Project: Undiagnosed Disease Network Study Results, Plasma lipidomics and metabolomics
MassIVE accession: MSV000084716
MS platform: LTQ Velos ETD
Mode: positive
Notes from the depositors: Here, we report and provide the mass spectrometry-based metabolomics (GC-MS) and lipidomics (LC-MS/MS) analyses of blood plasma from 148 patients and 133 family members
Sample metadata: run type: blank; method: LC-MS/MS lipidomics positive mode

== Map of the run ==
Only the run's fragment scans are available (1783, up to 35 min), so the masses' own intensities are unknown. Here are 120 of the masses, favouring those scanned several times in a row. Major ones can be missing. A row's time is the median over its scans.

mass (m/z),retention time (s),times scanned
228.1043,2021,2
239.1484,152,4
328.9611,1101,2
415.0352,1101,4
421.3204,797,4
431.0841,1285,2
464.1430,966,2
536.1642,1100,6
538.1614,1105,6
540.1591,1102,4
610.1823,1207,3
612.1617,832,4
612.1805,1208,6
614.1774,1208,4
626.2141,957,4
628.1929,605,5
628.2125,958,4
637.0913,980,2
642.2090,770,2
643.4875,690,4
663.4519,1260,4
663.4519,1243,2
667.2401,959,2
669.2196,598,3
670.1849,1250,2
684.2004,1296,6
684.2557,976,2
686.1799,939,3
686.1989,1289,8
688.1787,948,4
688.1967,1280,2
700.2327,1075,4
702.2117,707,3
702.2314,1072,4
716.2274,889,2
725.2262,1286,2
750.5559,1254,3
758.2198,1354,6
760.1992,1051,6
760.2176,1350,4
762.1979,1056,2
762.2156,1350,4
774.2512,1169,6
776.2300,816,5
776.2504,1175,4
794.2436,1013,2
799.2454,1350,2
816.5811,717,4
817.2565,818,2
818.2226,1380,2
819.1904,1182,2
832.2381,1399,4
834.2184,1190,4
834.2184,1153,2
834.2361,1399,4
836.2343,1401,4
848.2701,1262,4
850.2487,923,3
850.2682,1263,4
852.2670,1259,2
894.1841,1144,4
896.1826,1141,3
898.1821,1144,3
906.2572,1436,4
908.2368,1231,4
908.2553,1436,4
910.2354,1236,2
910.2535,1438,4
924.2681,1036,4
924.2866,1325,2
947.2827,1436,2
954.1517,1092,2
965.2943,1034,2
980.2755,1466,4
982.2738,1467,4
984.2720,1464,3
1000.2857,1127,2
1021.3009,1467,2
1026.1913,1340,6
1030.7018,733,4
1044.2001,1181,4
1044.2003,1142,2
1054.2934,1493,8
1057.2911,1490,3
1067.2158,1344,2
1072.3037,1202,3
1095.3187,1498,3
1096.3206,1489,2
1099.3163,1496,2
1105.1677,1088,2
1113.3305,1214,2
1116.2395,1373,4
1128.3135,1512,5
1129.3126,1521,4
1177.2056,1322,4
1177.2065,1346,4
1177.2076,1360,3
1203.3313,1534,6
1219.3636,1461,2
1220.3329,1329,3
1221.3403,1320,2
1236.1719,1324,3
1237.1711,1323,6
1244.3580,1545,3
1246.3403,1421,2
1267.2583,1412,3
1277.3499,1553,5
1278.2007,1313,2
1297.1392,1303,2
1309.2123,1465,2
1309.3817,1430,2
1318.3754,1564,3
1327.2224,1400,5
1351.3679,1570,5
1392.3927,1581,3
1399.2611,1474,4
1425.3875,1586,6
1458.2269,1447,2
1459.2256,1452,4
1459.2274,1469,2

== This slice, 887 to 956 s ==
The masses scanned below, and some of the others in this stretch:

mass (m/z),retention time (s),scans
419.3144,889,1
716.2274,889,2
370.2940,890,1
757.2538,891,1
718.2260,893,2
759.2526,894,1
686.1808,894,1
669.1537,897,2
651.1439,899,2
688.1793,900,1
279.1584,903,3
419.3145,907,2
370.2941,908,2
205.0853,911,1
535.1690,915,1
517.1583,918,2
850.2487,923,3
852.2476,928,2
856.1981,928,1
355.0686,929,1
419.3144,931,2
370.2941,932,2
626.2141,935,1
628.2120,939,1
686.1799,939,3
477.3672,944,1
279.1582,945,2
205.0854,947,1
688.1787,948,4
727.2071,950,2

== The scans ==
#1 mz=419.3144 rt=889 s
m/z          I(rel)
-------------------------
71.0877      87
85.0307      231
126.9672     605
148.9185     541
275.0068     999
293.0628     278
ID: Ion formula C26H43O4+; adduct and structure open. This scan alone may not settle the call. Some main peaks are unassigned, so the spectrum may be mixed.

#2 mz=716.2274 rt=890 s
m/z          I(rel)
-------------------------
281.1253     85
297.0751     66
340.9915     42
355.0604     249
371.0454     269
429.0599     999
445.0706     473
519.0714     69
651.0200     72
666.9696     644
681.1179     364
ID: Reads as siloxane background ion. This scan alone may not settle the call.

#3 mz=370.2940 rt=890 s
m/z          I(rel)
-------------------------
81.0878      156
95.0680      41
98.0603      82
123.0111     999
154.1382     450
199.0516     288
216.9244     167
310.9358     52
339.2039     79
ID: Tentative composition C21H40NO4+. This scan alone may not settle the call. Some main peaks are unassigned, so the spectrum may be mixed.

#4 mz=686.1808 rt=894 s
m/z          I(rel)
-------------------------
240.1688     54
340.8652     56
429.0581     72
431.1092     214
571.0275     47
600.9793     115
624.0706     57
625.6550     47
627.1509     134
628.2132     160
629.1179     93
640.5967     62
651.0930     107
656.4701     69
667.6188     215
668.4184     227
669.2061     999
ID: Reads as siloxane background ion. This scan alone may not settle the call.

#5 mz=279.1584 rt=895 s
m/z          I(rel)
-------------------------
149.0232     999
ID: C16H23O4+; most likely C16H22O4 as [M+H]+. No structure assigned.
Structure candidates for C16H22O4 [M+H]+, most likely first:
Octyl hydrogen phthalate, CCCCCCCCOC(=O)c1ccccc1C(=O)O 25%
Diisobutyl phthalate, CC(C)COC(=O)c1ccccc1C(=O)OCC(C)C 6%
Dibutyl phthalate, CCCCOC(=O)c1ccccc1C(=O)OCCCC 6%
not listed 63%
Fragment ions:
149.0232 = C8H5O3+

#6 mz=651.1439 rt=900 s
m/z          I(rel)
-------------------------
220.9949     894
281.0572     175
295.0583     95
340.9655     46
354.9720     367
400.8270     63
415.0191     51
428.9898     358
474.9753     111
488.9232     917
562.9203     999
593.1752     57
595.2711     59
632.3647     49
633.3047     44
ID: Reads as siloxane background ion. This scan alone may not settle the call.

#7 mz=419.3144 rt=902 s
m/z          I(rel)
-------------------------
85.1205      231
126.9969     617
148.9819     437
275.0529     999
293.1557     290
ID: Ion formula C26H43O4+; adduct and structure open. This scan alone may not settle the call. Some main peaks are unassigned, so the spectrum may be mixed.

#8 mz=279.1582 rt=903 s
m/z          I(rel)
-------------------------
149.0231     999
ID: C16H23O4+; most likely C16H22O4 as [M+H]+. No structure assigned.
Structure candidates for C16H22O4 [M+H]+, most likely first:
Dibutyl phthalate, CCCCOC(=O)c1ccccc1C(=O)OCCCC 20%
Octyl hydrogen phthalate, CCCCCCCCOC(=O)c1ccccc1C(=O)O 7%
Diisobutyl phthalate, CC(C)COC(=O)c1ccccc1C(=O)OCC(C)C 7%
not listed 66%
Fragment ions:
149.0231 = C8H5O3+

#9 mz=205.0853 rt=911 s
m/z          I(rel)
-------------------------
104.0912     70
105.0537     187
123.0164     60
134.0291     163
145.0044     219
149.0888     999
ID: Tentative composition C12H13O3+. This scan alone may not settle the call. Some main peaks are unassigned, so the spectrum may be mixed.

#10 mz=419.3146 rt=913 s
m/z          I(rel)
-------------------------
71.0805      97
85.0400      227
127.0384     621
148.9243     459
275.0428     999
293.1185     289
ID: Tentative composition C26H43O4+. This scan alone may not settle the call. Some main peaks are unassigned, so the spectrum may be mixed.

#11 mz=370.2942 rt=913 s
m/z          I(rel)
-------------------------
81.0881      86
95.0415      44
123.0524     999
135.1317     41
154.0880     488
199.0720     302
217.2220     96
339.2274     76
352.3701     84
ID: Tentative composition C21H40NO4+. This scan alone may not settle the call.

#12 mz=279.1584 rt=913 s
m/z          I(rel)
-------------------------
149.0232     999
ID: C16H23O4+; most likely C16H22O4 as [M+H]+. No structure assigned.
Fragment ions:
149.0232 = C8H5O3+

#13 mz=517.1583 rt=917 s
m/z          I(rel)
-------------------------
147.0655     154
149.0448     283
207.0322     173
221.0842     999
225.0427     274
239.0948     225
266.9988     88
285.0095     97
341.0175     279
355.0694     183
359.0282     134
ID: Reads as siloxane background ion.

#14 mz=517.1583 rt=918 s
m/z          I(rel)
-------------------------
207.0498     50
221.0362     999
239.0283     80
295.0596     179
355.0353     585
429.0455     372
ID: Reads as siloxane background ion. This scan alone may not settle the call.

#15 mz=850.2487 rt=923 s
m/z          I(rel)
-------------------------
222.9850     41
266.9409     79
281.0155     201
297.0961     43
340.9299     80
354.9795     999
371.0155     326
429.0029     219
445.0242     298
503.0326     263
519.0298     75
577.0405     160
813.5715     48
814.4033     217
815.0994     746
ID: Reads as siloxane background ion. This scan alone may not settle the call.

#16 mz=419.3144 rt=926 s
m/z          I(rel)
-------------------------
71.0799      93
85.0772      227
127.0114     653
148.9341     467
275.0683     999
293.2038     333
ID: Tentative composition C26H43O4+. This scan alone may not settle the call. Some main peaks are unassigned, so the spectrum may be mixed.

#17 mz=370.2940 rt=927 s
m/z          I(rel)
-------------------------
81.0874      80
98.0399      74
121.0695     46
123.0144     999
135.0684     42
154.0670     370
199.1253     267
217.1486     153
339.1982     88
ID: Tentative composition C21H40NO4+. This scan alone may not settle the call. Some main peaks are unassigned, so the spectrum may be mixed.

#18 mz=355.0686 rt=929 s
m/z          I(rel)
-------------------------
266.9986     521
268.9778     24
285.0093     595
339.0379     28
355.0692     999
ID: Reads as siloxane background ion.

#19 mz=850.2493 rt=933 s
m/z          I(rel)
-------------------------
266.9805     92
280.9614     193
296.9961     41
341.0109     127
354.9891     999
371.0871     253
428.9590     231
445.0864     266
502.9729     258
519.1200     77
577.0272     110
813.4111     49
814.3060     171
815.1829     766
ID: Reads as siloxane background ion. This scan alone may not settle the call.

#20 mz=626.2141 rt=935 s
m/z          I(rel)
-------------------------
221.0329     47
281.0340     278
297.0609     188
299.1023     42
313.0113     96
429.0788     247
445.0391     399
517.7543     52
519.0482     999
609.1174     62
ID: Reads as siloxane background ion. This scan alone may not settle the call.

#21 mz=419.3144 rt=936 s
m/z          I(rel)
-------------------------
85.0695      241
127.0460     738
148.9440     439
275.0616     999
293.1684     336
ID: Tentative composition C26H43O4+. This scan alone may not settle the call. Some main peaks are unassigned, so the spectrum may be mixed.

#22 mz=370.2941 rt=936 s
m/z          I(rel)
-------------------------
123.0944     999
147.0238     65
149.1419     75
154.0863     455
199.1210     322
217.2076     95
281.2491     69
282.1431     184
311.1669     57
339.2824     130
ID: Tentative composition C21H40NO4+. This scan alone may not settle the call.

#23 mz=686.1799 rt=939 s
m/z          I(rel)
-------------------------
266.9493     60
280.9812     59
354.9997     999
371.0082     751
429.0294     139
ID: Reads as siloxane background ion. This scan alone may not settle the call.

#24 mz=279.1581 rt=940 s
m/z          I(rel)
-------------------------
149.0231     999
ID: C16H23O4+; most likely C16H22O4 as [M+H]+. No structure assigned.
Structure candidates for C16H22O4 [M+H]+, most likely first:
Octyl hydrogen phthalate, CCCCCCCCOC(=O)c1ccccc1C(=O)O 25%
Diisobutyl phthalate, CC(C)COC(=O)c1ccccc1C(=O)OCC(C)C 6%
Dibutyl phthalate, CCCCOC(=O)c1ccccc1C(=O)OCCCC 6%
not listed 63%
Fragment ions:
149.0231 = C8H5O3+

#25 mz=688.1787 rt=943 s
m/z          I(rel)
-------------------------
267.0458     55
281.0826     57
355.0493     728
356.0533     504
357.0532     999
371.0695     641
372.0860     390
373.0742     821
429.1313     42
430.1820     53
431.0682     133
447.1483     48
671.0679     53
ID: Reads as siloxane background ion. This scan alone may not settle the call.

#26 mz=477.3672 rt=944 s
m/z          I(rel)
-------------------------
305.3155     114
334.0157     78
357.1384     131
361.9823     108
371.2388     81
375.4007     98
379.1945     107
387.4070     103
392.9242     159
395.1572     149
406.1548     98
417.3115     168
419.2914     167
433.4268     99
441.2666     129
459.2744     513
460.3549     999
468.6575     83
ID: Tentative composition C28H49N2O4+. This scan alone may not settle the call. Some main peaks are unassigned, so the spectrum may be mixed.

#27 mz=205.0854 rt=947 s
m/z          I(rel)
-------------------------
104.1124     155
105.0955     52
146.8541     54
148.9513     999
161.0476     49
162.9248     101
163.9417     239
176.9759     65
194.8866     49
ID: Tentative composition C12H13O3+. This scan alone may not settle the call. Some main peaks are unassigned, so the spectrum may be mixed.

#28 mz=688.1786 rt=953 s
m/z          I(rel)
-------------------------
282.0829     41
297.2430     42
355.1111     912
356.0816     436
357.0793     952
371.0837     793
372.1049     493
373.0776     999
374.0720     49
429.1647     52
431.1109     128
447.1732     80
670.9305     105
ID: Reads as siloxane background ion. This scan alone may not settle the call.

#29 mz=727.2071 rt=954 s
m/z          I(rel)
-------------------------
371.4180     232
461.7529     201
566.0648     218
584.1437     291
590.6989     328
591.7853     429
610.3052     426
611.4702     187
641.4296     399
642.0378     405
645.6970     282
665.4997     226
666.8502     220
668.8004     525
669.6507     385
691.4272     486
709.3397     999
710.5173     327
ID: Tentative composition C32H39O19+. Some main peaks are unassigned, so the spectrum may be mixed.

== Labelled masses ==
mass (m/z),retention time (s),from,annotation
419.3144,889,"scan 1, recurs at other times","probably C26H43O4+ (the spectrum may be mixed) (perhaps background, or a peak's tail)"
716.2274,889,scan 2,probably a siloxane background ion
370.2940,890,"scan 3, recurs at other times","tentatively C21H40NO4+ (the spectrum may be mixed) (perhaps background, or a peak's tail)"
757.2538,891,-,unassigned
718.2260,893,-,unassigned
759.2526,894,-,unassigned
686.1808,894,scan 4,probably a siloxane background ion
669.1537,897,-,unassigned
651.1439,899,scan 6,probably a siloxane background ion
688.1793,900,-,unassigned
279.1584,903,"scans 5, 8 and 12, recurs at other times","probably C16H22O4 [M+H]+ (perhaps background, or a peak's tail)"
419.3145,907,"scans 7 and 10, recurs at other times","probably C26H43O4+ (the spectrum may be mixed) (perhaps background, or a peak's tail)"
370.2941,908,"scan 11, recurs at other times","tentatively C21H40NO4+ (perhaps background, or a peak's tail)"
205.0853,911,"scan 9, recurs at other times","tentatively C12H13O3+ (the spectrum may be mixed) (perhaps background, or a peak's tail)"
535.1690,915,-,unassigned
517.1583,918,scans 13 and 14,probably a siloxane background ion
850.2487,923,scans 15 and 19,probably a siloxane background ion
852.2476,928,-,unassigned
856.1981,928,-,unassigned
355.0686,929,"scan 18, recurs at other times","probably a siloxane background ion (perhaps background, or a peak's tail)"
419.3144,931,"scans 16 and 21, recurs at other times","tentatively C26H43O4+ (the spectrum may be mixed) (perhaps background, or a peak's tail)"
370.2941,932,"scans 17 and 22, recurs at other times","tentatively C21H40NO4+ (the spectrum may be mixed) (perhaps background, or a peak's tail)"
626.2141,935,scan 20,probably a siloxane background ion
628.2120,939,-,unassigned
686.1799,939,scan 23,probably a siloxane background ion
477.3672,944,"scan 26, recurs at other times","tentatively C28H49N2O4+ (the spectrum may be mixed) (perhaps background, or a peak's tail)"
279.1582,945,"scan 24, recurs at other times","probably C16H22O4 [M+H]+ (perhaps background, or a peak's tail)"
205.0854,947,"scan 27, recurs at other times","tentatively C12H13O3+ (the spectrum may be mixed) (perhaps background, or a peak's tail)"
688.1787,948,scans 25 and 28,probably a siloxane background ion
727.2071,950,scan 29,tentatively C32H39O19+ (the spectrum may be mixed)